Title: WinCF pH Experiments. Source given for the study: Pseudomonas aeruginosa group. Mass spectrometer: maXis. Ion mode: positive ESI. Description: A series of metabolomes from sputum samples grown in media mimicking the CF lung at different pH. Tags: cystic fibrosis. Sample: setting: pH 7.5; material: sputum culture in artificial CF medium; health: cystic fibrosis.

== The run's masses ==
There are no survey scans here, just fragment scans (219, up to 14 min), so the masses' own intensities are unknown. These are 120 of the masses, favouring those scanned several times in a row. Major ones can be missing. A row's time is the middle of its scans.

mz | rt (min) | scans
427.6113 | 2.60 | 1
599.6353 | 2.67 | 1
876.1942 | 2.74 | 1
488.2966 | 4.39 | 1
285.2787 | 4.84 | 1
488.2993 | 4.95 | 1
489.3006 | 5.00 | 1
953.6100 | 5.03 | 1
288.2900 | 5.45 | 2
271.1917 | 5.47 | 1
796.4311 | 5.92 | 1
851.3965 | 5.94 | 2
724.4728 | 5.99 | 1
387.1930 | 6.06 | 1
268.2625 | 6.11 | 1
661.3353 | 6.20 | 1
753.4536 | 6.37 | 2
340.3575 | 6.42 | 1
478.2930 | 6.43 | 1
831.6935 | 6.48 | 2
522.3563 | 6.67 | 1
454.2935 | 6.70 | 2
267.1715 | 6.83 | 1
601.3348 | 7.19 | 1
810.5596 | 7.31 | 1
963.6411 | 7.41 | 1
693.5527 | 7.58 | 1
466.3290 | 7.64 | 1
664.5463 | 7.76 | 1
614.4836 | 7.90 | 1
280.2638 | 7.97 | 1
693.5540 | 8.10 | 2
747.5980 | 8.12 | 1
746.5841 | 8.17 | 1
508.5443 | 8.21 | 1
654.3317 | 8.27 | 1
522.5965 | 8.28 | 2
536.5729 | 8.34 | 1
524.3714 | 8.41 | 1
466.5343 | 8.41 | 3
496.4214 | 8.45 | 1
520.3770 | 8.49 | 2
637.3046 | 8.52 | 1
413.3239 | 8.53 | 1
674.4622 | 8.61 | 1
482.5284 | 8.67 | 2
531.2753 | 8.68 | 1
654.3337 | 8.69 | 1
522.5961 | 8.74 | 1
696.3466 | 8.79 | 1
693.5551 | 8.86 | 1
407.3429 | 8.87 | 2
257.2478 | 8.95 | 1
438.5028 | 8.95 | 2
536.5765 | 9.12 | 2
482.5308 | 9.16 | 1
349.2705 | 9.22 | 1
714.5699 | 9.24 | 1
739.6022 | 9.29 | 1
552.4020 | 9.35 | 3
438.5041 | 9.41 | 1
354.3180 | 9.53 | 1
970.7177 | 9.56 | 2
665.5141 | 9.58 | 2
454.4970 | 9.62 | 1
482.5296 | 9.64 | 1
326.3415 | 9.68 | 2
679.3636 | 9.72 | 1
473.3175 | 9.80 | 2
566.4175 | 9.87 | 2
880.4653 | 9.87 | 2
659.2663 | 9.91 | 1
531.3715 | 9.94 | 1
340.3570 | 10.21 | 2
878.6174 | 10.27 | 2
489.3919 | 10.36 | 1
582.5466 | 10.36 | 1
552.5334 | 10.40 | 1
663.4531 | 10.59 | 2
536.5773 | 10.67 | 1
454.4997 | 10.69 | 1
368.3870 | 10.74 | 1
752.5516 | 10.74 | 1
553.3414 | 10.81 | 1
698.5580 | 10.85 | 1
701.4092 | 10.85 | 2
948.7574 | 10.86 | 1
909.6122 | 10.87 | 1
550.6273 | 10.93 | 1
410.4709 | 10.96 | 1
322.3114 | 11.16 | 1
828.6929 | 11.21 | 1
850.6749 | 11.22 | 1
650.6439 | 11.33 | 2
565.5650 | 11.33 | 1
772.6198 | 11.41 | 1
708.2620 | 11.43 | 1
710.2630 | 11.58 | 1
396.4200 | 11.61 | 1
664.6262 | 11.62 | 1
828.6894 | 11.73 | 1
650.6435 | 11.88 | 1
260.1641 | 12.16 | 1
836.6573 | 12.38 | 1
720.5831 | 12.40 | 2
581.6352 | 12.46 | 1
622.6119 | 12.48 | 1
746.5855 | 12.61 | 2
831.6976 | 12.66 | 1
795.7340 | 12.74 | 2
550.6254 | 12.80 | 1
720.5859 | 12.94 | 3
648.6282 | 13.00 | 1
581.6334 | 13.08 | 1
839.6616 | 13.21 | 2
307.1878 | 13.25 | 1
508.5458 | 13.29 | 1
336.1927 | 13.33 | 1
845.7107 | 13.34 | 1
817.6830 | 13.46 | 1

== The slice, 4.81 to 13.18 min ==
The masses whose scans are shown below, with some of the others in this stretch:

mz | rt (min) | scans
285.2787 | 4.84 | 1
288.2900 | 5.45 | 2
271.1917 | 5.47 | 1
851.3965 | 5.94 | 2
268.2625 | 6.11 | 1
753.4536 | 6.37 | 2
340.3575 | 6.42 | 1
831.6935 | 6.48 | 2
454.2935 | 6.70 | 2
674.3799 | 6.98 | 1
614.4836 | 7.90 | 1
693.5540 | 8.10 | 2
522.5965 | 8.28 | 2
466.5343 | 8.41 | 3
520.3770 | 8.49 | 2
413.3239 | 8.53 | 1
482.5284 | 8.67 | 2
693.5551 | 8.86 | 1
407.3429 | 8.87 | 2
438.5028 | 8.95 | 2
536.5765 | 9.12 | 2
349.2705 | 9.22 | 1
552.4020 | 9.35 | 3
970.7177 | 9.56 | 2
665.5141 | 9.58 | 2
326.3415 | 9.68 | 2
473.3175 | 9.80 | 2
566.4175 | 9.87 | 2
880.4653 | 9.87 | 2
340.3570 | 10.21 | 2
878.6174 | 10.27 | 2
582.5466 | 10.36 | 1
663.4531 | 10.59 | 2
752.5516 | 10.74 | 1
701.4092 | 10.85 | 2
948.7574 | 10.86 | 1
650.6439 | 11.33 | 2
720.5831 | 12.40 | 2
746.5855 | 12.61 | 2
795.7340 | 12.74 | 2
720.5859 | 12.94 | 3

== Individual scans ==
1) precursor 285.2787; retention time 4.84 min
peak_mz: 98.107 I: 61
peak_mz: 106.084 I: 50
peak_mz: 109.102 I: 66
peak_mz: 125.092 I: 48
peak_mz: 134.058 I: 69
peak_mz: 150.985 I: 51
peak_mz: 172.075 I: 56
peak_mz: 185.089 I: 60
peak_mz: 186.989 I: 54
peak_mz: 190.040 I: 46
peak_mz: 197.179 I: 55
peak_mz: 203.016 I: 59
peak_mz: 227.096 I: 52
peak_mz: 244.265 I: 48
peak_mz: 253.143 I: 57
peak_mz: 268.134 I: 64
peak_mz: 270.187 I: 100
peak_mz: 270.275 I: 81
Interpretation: Tentative composition C18H37O2+. Much of the strong signal is not assigned to this ion.

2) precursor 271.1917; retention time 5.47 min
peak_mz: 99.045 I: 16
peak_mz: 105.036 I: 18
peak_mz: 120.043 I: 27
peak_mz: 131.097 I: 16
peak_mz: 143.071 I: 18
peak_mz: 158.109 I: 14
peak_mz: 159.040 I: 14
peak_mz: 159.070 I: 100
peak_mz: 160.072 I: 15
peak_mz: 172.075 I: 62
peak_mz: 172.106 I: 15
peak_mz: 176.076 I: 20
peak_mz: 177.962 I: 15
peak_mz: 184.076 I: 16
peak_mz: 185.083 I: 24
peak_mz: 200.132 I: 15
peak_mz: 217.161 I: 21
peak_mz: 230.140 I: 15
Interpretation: Losses from the precursor: 3 H2O to 217.161. Low-mass fragments fit 99.045 C5H7O2+.

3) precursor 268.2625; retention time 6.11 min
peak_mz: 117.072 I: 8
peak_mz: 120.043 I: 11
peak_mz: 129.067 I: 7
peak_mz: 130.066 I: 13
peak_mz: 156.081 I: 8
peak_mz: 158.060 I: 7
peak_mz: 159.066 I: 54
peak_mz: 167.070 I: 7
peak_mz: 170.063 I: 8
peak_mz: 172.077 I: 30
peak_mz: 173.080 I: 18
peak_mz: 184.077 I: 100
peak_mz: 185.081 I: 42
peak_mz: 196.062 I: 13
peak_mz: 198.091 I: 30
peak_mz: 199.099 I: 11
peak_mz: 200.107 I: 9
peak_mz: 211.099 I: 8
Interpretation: Unknown.

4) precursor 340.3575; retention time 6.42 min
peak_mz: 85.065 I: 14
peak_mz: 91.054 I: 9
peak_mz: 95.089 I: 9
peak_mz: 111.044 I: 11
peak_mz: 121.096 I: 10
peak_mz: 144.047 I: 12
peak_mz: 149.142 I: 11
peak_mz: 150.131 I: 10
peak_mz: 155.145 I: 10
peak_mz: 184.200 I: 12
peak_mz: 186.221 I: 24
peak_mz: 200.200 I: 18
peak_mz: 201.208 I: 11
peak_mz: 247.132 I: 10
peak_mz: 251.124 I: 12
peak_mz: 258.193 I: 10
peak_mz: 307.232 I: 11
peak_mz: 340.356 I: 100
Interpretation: Tentative composition C22H46NO+.

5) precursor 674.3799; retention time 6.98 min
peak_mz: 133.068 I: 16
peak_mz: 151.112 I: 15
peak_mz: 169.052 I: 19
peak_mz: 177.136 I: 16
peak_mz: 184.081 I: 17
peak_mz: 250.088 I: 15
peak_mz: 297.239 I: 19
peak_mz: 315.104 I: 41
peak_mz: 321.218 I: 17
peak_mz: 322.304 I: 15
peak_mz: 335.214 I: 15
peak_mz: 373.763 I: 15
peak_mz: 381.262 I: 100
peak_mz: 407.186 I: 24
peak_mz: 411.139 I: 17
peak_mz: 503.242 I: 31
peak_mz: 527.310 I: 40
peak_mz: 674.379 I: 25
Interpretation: Tentative composition C32H58NaO13+. The selected precursor is its M+1 isotope peak.

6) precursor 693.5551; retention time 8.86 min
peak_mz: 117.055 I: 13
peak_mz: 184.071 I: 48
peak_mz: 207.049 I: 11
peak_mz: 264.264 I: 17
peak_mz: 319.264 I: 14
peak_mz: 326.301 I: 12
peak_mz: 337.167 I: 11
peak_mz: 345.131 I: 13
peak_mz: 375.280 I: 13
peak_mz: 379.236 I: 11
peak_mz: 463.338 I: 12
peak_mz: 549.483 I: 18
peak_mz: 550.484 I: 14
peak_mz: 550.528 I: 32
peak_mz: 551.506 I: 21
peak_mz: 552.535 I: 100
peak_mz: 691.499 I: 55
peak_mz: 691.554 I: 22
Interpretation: Losses from the precursor: C2H8NO4P to 552.535. Low-mass fragments fit 117.055 C5H9O3+.

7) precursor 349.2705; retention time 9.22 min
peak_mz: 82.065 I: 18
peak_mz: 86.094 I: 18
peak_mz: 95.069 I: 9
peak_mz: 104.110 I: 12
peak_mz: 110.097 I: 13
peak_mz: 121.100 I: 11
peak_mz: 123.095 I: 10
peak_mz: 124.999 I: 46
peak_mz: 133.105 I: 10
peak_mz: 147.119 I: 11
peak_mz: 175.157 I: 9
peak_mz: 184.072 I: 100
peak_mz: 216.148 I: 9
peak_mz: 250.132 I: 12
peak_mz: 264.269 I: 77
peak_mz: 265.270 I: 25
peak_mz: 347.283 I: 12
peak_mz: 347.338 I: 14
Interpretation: Low-mass fragments fit 121.100 C9H13+, 110.097 C7H12N+, 82.065 C5H8N+.

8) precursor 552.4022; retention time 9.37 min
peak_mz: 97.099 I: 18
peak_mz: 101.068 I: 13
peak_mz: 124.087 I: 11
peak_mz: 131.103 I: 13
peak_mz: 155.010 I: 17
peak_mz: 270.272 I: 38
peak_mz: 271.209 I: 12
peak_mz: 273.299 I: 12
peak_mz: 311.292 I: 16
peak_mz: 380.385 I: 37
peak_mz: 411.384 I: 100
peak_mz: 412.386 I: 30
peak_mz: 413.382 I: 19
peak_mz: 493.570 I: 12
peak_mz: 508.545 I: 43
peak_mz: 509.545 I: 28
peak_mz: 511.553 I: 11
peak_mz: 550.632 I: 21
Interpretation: lysophosphatidylethanolamine; LPE 23:0; C28H58NO7P; [M+H]+. Branching and the place of the chain on the backbone are not determined.
Peaks: 155.010 = C3H8O5P+; 411.384 = C26H51O3+

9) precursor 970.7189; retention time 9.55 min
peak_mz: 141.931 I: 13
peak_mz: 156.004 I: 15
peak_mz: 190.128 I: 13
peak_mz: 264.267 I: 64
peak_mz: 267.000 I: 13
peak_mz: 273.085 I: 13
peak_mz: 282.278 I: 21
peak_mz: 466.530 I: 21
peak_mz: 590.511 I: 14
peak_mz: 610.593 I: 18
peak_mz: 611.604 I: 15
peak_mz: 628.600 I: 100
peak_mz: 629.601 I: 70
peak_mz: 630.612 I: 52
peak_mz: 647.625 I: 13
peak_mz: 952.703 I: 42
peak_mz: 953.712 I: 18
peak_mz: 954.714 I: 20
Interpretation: C54H100NO13+; most likely C54H99NO13 as [M+H]+. No structure assigned. Class: Sphingolipids.
Peaks: 264.267 = C18H34N+; 267.000 = C7H7O11+; 273.085 = C11H15NO7+•; 282.278 = C18H36NO+; 610.593 = C42H76NO+; 628.600 = C42H78NO2+; 952.703 = C54H98NO12+; 953.712 = C54H99NO12+•

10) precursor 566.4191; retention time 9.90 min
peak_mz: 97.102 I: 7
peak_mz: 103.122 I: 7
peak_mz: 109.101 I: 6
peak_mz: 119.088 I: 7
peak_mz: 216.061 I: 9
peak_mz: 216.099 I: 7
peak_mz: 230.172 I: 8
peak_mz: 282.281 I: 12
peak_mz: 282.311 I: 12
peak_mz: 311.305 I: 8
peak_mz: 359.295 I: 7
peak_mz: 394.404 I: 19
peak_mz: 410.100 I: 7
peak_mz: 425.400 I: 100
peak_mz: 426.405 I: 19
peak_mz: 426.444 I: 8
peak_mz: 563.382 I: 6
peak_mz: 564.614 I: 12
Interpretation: Lipid: LPE 24:0 (C29H60NO7P, [M+H]+).
Peaks: 97.102 = C7H13+; 109.101 = C8H13+; 216.099 = C6H19NO5P+; 282.281 = C18H36NO+; 394.404 = C26H52NO+; 425.400 = C27H53O3+

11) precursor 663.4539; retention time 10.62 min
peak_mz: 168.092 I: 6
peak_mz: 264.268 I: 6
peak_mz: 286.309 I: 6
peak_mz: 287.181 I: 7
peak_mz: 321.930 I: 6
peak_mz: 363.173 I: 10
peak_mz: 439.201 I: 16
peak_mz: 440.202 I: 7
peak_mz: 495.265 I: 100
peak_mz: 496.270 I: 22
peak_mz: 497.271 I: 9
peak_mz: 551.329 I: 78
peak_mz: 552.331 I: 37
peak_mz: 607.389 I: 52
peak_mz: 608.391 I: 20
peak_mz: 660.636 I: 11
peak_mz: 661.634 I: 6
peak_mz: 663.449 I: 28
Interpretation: Formula C42H63O4P, ion [M+H]+. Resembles Tris(2,4-di-tert-butylphenyl)phosphate (CC(C)(C)c1ccc(OP(=O)(Oc2ccc(C(C)(C)C)cc2C(C)(C)C)Oc2ccc(C(C)(C)C)cc2C(C)(C)C)c(C(C)(C)C)c1) but not peak for peak; possibly an isomer.
Peaks: 439.201 = C26H32O4P+; 495.265 = C30H40O4P+; 551.329 = C34H48O4P+; 607.389 = C38H56O4P+; 663.449 = precursor

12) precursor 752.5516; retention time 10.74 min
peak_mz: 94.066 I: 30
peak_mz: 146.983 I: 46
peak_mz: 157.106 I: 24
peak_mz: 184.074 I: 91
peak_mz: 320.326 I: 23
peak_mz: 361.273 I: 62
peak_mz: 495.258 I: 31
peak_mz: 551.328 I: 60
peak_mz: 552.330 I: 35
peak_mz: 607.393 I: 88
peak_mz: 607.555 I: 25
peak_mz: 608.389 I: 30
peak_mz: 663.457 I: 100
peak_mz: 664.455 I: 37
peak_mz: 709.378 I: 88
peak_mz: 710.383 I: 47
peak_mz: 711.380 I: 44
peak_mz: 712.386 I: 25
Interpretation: Not annotated.

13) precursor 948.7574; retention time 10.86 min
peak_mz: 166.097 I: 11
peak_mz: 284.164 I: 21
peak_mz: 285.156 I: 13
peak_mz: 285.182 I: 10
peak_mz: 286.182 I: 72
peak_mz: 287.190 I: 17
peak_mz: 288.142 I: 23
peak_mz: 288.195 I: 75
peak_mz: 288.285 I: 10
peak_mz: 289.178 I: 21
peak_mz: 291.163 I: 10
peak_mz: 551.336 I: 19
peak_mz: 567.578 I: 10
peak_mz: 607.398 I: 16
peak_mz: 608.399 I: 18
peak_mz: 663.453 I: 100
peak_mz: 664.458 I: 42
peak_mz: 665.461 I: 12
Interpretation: No confident match or formula.

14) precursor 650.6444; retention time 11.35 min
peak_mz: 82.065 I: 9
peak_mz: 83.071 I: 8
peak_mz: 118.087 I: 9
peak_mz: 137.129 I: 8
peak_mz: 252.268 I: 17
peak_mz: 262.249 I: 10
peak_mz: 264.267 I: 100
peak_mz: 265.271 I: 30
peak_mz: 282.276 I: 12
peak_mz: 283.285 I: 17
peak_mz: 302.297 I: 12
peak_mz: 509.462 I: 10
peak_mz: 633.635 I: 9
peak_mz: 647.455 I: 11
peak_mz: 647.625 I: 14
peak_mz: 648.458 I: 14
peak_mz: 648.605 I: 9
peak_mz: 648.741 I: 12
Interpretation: [M+H]+ of Cer 18:1;O2/24:0, C42H83NO3 (rule-based lipid annotation).
Peaks: 82.065 = C5H8N+; 252.268 = C17H34N+; 264.267 = C18H34N+; 302.297 = C22H38+•

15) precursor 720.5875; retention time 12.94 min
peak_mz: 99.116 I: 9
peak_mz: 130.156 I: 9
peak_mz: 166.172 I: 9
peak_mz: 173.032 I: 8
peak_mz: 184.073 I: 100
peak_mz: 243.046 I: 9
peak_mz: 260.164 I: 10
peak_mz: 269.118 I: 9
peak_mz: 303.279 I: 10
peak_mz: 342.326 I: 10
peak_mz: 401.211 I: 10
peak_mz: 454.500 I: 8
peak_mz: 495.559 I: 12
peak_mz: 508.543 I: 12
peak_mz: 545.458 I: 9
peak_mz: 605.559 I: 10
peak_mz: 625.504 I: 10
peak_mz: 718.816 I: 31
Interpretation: Level 3: PC O-32:0 | C40H82NO7P | [M+H]+.
Peaks: 260.164 = C16H22NO2+; 454.500 = C30H64NO+; 508.543 = C34H70NO+; 605.559 = C36H78O4P+

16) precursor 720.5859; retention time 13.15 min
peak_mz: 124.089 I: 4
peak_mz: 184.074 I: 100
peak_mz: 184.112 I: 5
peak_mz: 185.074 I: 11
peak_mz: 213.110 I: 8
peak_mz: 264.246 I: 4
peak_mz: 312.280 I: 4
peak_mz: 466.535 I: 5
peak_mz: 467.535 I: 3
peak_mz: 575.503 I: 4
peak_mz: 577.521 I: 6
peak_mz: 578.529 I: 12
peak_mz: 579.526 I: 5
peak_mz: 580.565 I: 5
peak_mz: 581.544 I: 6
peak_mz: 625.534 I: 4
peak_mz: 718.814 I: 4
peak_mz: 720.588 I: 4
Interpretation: Level 3: PC O-32:0 | C40H82NO7P | [M+H]+.
Peaks: 184.112 = C13H14N+; 213.110 = C11H17O4+; 466.535 = C32H68N+; 575.503 = C37H67O4+; 577.521 = C37H69O4+; 578.529 = C33H73NO4P+; 580.565 = C37H74NO3+; 720.588 = precursor

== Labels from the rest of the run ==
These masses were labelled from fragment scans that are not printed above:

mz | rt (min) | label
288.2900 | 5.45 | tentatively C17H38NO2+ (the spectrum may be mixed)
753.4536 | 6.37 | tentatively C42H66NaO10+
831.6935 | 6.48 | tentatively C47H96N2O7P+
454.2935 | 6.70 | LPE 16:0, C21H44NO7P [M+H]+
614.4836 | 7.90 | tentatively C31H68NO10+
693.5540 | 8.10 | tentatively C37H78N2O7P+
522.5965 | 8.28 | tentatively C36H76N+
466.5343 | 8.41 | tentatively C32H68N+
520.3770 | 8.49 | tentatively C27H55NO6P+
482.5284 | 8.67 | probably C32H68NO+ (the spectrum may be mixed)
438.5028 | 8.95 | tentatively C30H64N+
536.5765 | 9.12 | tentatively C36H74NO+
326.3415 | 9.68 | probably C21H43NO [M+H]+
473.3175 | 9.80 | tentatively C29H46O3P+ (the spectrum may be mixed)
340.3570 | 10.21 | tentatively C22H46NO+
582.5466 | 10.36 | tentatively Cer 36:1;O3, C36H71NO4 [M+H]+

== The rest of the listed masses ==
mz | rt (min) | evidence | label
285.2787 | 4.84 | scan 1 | tentatively C18H37O2+ (the spectrum may be mixed)
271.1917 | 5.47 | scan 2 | unknown
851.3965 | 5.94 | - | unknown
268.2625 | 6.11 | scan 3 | unknown
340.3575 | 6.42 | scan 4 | tentatively C22H46NO+
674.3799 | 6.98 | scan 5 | perhaps an isotope peak of C32H58NaO13+
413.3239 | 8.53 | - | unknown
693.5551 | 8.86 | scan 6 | unknown
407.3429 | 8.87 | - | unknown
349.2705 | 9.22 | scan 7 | unknown
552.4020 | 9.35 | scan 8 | LPE 23:0, C28H58NO7P [M+H]+
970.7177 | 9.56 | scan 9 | probably C54H99NO13 [M+H]+
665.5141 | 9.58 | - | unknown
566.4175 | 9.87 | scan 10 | LPE 24:0, C29H60NO7P [M+H]+
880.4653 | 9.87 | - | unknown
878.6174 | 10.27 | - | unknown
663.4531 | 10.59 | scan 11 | tentatively Tris(2,4-di-tert-butylphenyl)phosphate or an isomer, C42H63O4P [M+H]+, usually a lab contaminant
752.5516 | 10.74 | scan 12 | unknown
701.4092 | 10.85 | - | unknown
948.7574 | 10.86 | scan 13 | unknown
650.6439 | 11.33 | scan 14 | Cer 18:1;O2/24:0, C42H83NO3 [M+H]+
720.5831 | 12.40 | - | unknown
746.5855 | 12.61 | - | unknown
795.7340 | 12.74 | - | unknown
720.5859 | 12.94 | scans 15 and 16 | PC O-32:0, C40H82NO7P [M+H]+